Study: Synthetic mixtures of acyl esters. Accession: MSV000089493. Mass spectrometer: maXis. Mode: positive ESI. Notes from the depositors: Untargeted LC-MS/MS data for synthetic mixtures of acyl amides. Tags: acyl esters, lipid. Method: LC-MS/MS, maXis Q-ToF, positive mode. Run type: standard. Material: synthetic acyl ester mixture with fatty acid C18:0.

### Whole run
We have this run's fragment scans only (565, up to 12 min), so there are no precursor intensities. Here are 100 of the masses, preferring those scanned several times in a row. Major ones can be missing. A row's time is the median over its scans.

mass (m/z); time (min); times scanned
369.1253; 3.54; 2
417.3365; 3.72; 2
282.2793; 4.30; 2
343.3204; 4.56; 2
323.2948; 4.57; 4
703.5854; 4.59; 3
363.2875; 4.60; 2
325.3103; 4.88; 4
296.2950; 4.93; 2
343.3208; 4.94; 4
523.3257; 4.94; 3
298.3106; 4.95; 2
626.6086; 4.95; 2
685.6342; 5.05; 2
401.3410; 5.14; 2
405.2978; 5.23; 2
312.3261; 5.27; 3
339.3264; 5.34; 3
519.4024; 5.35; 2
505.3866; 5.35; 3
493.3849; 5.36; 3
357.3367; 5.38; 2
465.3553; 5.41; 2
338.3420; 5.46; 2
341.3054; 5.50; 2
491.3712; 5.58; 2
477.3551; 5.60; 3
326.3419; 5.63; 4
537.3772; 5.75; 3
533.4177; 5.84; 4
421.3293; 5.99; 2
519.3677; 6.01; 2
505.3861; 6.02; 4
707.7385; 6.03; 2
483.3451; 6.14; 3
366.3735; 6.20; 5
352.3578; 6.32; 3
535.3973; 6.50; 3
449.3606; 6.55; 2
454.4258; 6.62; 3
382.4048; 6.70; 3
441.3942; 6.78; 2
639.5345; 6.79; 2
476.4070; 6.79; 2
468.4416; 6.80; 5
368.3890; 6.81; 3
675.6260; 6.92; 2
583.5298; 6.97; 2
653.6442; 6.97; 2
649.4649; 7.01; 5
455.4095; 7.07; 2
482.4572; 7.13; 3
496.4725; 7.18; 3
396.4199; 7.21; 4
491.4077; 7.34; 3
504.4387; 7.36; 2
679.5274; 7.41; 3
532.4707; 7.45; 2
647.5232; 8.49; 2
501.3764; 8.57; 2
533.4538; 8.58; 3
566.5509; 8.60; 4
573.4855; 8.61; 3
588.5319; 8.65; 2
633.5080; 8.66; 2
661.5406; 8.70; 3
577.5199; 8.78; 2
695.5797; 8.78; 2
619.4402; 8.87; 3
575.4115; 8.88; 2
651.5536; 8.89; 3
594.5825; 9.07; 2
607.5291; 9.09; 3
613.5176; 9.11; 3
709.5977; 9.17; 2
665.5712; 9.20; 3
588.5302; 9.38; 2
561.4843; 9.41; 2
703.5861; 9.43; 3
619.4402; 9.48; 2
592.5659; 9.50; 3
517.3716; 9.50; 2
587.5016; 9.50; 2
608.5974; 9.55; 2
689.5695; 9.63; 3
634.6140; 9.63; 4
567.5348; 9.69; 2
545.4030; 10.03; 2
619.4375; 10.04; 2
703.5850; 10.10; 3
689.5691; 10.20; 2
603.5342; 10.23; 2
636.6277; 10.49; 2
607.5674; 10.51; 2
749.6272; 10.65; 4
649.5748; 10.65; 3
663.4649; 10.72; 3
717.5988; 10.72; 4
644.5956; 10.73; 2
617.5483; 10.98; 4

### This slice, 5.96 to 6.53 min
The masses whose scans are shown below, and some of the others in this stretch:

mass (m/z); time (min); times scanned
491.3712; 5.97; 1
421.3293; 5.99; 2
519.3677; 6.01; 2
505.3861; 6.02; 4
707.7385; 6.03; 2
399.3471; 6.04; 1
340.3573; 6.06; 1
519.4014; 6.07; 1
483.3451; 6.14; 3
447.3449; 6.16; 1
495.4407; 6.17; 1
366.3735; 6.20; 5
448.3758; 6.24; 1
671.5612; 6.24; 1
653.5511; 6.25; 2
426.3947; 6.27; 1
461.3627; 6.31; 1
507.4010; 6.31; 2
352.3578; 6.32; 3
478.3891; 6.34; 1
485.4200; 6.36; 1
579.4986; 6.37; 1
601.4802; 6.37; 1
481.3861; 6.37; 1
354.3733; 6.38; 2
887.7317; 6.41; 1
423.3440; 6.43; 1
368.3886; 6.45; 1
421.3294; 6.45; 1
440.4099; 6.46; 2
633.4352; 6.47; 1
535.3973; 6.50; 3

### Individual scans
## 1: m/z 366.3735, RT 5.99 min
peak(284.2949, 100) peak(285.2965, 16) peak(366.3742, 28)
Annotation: Ion C24H48NO+, likely [M+H]+ of C24H47NO; structure open. Estimated probability 0.88. Likely class: Fatty Acyls. A better scan would help confirm this.
Fragment ions: 284.2949: C18H38NO+ loss of C6H10 | 366.3742: C24H48NO+ (precursor)
Ranked candidates for C24H47NO [M+H]+: amylamine-C19:1, CCCCCCCCC=CCCCCCCCCC(=O)NCCCCC 0.08 | none of these 0.92

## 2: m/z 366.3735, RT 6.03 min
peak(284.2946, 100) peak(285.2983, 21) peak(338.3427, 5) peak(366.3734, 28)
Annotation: Tentatively N-cyclohexyloctadecanamide, CCCCCCCCCCCCCCCCCC(=O)NC1CCCCC1 or a related isomer (C24H47NO, [M+H]+). Estimated probability 0.65.
Fragment ions: 284.2946: C18H38NO+ loss of C6H10 | 338.3427: C22H44NO+ loss of C2H4 | 366.3734: C24H48NO+ (precursor)

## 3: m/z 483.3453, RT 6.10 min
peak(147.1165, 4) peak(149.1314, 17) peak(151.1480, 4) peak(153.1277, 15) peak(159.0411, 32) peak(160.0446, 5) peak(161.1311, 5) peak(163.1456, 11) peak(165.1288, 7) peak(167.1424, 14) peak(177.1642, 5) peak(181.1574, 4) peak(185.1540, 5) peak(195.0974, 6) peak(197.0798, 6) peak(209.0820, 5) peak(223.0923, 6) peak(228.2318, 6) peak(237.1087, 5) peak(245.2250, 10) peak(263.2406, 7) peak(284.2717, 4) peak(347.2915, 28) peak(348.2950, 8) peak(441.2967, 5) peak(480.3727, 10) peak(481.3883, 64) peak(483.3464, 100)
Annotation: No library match. Formula: undetermined. Fragments with one fitting formula: 153.1277 C10H17O+, 151.1480 C11H19+, 147.1165 C11H15+.

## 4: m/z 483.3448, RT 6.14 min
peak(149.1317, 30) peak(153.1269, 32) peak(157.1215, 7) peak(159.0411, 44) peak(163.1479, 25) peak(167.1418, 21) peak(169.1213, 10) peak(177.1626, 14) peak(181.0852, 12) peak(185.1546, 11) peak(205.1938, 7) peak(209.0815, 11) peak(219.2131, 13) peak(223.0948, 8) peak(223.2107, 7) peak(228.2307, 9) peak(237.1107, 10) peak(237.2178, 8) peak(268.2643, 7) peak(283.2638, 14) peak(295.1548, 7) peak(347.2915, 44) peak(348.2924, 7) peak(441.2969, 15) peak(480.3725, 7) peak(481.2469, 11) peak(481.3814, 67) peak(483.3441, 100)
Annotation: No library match. Formula: undetermined. Losses from the precursor: C3H6 to 441.2969. Fragments with one fitting formula: 163.1479 C12H19+, 149.1317 C11H17+.

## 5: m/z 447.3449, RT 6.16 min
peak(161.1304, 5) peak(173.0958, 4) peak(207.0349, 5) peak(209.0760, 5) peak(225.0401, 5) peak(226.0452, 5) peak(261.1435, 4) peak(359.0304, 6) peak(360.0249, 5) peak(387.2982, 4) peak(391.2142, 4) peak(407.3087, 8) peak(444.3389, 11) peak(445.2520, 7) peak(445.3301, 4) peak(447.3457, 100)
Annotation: Composition C26H48NaO4+; not identified further. Another ion of the same compound would help confirm this.

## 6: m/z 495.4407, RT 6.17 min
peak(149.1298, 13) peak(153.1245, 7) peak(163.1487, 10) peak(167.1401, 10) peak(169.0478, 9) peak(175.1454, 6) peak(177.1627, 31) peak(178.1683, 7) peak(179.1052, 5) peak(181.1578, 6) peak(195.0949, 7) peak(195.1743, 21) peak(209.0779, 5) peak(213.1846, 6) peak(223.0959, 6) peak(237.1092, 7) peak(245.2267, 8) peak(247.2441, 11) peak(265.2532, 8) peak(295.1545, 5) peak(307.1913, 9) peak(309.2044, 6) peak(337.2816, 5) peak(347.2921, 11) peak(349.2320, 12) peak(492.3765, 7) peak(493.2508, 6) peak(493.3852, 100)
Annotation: Composition C31H59O4+; not identified further.

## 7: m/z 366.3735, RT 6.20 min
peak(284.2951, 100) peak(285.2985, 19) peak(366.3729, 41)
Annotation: Tentatively N-cyclohexyloctadecanamide, CCCCCCCCCCCCCCCCCC(=O)NC1CCCCC1 or a related isomer (C24H47NO, [M+H]+). Estimated probability 0.66.
Fragment ions: 284.2951: C18H38NO+ loss of C6H10 | 366.3729: C24H48NO+ (precursor)

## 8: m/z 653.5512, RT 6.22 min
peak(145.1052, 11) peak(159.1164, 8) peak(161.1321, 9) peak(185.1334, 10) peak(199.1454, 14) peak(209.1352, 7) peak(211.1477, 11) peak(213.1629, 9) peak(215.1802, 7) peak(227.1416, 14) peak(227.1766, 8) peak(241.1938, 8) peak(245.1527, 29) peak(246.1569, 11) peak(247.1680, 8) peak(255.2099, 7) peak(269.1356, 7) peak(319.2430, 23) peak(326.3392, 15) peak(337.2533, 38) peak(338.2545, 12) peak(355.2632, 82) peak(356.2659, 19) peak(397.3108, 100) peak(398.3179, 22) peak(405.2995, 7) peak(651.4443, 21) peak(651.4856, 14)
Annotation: Ion formula probably C43H73O4+. Estimated probability 0.61.
Fragment ions: 159.1164: C12H15+ | 161.1321: C12H17+ | 211.1477: C16H19+ | 213.1629: C16H21+ | 215.1802: C16H23+ | 241.1938: C18H25+ | 245.1527: C16H21O2+ | 247.1680: C16H23O2+ | 255.2099: C19H27+ | 319.2430: C24H31+ | 337.2533: C24H33O+ | 355.2632: C24H35O2+ | 397.3108: C27H41O2+ | 398.3179: C27H42O2+• | 405.2995: C25H41O4+
Ranked candidates for C43H76O6 [M+H-2H2O]+: CCCCCCCCCCCCCCCCCCC(=O)OC1CCC2(C)C(C1)CC(O)C1C2CC(O)C2(C)C(C(C)CCC(=O)O)CCC12 0.24 | none of these 0.76

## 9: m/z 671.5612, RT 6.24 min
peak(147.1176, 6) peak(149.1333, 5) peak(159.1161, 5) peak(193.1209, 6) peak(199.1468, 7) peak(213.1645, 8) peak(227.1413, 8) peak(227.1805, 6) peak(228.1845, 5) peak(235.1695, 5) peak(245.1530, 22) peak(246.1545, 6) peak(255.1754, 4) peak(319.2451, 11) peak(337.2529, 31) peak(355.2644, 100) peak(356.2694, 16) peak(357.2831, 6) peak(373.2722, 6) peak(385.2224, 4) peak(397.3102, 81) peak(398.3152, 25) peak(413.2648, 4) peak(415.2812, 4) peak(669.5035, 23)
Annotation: Ion C43H75O5+, likely [M+H]+ of C43H74O5; structure open. Estimated probability 0.82. Likely class: Steroids and steroid derivatives.
Fragment ions: 147.1176: C11H15+ | 149.1333: C11H17+ | 159.1161: C12H15+ | 213.1645: C16H21+ | 235.1695: C15H23O2+ | 245.1530: C16H21O2+ | 337.2529: C24H33O+ | 355.2644: C24H35O2+ | 373.2722: C24H37O3+ | 397.3102: C27H41O2+
Ranked candidates for C43H74O5 [M+H]+: CCCCCCCCCC=CCCCCCCCC(=O)OC1CCC2(C)C(CCC3C2CC(O)C2(C)C(C(C)CCC(=O)O)CCC32)C1 0.19 | none of these 0.81

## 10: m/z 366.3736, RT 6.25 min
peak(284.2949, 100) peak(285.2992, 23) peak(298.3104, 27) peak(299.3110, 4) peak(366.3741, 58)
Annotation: Tentatively N-cyclohexyloctadecanamide, CCCCCCCCCCCCCCCCCC(=O)NC1CCCCC1 or a related isomer (C24H47NO, [M+H]+). Estimated probability 0.62.
Fragment ions: 284.2949: C18H38NO+ loss of C6H10 | 298.3104: C19H40NO+ loss of C5H8 | 366.3741: C24H48NO+ (precursor)

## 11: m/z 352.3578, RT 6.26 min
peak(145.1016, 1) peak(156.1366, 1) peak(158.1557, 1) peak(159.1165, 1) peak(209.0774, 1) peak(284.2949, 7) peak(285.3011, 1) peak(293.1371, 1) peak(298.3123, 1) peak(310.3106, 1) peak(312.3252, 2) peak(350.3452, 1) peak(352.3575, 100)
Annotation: Composition C23H46NO+; not identified further. Estimated probability 0.98.
Fragment ions: 284.2949: C18H38NO+ loss of C5H8 | 310.3106: C20H40NO+ loss of C3H6 | 312.3252: C20H42NO+ loss of C3H4 | 352.3575: C23H46NO+ (precursor)

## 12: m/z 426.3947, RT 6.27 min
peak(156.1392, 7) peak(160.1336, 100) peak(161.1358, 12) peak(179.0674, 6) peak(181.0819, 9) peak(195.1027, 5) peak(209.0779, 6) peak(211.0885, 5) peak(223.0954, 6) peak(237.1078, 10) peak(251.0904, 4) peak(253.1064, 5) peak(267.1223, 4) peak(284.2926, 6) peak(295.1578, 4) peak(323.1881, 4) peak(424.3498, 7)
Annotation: Composition C26H52NO3+; not identified further. A better scan would help confirm this. Estimated probability 0.91.
Fragment ions: 156.1392: C9H18NO+ | 160.1336: C8H18NO2+

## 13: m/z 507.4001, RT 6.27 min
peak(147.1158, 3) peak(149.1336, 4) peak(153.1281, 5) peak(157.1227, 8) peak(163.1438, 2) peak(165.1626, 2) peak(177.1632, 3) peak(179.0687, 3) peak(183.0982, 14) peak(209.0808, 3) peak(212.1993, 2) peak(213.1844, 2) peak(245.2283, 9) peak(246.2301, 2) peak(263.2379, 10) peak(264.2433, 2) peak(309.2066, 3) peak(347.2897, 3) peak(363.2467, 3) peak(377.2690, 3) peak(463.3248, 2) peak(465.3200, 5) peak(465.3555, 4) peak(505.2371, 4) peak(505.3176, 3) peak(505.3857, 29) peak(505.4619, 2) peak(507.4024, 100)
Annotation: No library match. Formula: undetermined. Fragments with one fitting formula: 163.1438 C7H19N2O2+, 157.1227 C9H17O2+.

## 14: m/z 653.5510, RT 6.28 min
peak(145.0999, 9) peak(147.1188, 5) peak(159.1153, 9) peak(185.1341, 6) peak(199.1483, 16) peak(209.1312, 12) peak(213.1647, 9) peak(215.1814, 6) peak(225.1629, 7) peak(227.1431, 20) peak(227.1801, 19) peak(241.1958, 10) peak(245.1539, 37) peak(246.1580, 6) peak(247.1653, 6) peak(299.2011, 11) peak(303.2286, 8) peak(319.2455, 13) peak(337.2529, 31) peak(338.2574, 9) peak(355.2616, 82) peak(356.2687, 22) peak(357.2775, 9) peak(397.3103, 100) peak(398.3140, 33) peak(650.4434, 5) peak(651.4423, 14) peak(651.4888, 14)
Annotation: Elutes with scan 9, and the two masses fit one molecule, C43H74O5, as [M+H]+ there and [M+H-H2O]+ here. So this ion is probably C43H73O4+.
Fragment ions: 199.1483: C15H19+ | 225.1629: C17H21+ | 227.1431: C16H19O+ | 227.1801: C17H23+ | 241.1958: C18H25+ | 245.1539: C16H21O2+ | 299.2011: C20H27O2+ | 337.2529: C24H33O+ | 355.2616: C24H35O2+ | 357.2775: C24H37O2+ | 397.3103: C27H41O2+
Ranked candidates for C43H76O6 [M+H-2H2O]+: CCCCCCCCCCCCCCCCCCC(=O)OC1CCC2(C)C(C1)CC(O)C1C2CC(O)C2(C)C(C(C)CCC(=O)O)CCC12 0.24 | none of these 0.76

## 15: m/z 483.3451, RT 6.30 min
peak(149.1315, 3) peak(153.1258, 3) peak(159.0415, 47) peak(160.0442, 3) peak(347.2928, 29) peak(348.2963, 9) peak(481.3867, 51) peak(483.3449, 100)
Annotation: Ion formula probably C29H48NaO4+. Another ion of the same compound would help confirm this. Estimated probability 0.89.
Fragment ions: 149.1315: C11H17+ | 153.1258: C8H18NaO+ | 159.0415: C8H8NaO2+ | 483.3449: C29H48NaO4+ (precursor)

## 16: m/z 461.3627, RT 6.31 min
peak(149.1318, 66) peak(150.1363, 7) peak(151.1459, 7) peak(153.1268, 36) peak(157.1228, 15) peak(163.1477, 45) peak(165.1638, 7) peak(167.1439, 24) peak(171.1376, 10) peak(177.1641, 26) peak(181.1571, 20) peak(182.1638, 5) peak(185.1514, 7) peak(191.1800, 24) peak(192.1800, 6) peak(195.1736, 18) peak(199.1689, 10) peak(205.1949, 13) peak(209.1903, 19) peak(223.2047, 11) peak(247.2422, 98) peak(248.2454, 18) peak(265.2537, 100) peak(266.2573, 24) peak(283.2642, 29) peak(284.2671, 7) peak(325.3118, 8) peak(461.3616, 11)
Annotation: Ion C29H49O4+, likely [M+H]+ of C29H48O4; structure open. Estimated probability 0.76.
Fragment ions: 149.1318: C11H17+ | 153.1268: C10H17O+ | 157.1228: C9H17O2+ | 163.1477: C12H19+ | 165.1638: C12H21+ | 167.1439: C11H19O+ | 171.1376: C10H19O2+ | 177.1641: C13H21+ | 191.1800: C14H23+ | 195.1736: C13H23O+ | 199.1689: C12H23O2+ | 205.1949: C15H25+ | 209.1903: C14H25O+ | 223.2047: C15H27O+ | 247.2422: C18H31+ | 265.2537: C18H33O+ | 283.2642: C18H35O2+ | 461.3616: C29H49O4+ (precursor)

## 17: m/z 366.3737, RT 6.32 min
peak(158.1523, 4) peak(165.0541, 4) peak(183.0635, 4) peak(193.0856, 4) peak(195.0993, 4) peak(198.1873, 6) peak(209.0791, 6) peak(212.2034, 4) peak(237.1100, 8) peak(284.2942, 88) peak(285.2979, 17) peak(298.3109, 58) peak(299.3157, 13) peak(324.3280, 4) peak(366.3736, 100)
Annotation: Ion C24H48NO+, likely [M+H]+ of C24H47NO; structure open. A better scan would help confirm this. Estimated probability 0.72.
Fragment ions: 284.2942: C18H38NO+ loss of C6H10 | 298.3109: C19H40NO+ loss of C5H8 | 366.3736: C24H48NO+ (precursor)

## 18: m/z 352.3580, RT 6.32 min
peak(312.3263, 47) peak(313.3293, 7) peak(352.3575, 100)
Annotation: Composition C23H46NO+; not identified further. Estimated probability 0.92.
Fragment ions: 312.3263: C20H42NO+ loss of C3H4 | 352.3575: C23H46NO+ (precursor)

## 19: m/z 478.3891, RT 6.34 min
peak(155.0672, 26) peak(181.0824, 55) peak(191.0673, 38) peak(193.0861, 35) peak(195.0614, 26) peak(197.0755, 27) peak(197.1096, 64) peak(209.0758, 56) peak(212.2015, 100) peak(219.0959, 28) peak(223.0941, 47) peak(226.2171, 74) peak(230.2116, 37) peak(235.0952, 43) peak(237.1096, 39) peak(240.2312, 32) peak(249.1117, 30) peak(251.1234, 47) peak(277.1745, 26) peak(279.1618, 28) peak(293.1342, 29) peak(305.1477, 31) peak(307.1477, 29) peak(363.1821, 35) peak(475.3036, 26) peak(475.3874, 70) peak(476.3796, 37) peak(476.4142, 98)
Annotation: Composition C29H52NO4+; not identified further. Much of the strong signal is not assigned to this ion.

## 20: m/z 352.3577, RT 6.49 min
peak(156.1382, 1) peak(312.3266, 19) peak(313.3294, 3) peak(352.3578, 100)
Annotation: Composition C23H46NO+; not identified further. Estimated probability 0.92.
Fragment ions: 156.1382: C9H18NO+ | 312.3266: C20H42NO+ loss of C3H4 | 352.3578: C23H46NO+ (precursor)

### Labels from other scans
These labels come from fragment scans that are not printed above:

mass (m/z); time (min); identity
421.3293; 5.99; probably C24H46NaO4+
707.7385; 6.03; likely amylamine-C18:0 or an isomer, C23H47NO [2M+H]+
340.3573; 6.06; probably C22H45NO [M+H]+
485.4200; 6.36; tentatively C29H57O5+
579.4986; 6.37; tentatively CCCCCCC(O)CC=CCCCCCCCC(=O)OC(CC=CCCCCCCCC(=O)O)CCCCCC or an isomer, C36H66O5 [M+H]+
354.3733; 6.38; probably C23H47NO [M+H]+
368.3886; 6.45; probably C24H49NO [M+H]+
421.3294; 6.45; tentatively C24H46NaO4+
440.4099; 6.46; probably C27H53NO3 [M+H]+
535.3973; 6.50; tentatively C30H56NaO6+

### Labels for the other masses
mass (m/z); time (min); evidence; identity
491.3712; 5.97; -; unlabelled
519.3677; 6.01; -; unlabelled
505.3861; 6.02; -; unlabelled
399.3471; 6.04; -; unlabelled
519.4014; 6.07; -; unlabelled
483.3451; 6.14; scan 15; tentatively C29H48NaO4+
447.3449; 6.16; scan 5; probably C26H48NaO4+
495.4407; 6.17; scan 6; probably C31H59O4+
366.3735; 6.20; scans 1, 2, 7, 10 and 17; tentatively N-cyclohexyloctadecanamide or an isomer, C24H47NO [M+H]+, usually a lab contaminant
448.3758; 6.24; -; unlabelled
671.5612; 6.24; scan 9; probably C43H74O5 [M+H]+
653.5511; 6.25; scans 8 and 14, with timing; probably [M+H-H2O]+ of the molecule that gives 671.5612 (C43H74O5)
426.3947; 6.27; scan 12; probably C26H52NO3+
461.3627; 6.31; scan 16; probably C29H48O4 [M+H]+
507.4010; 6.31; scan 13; unlabelled
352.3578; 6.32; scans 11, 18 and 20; C23H46NO+
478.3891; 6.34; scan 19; probably C29H52NO4+ (the spectrum may be mixed)
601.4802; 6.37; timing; probably [M+Na]+ of the molecule that gives 579.4986 (C36H66O5)
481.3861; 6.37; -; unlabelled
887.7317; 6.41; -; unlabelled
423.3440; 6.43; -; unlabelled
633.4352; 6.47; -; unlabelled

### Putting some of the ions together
- At 6.24 min, 2 masses probably come from one molecule, C43H74O5: 671.5612 [M+H]+ and 653.5511 [M+H-H2O]+.
- At 6.37 min, 2 masses probably come from one molecule, tentatively CCCCCCC(O)CC=CCCCCCCCC(=O)OC(CC=CCCCCCCCC(=O)O)CCCCCC or an isomer (C36H66O5): 579.4986 [M+H]+ and 601.4802 [M+Na]+.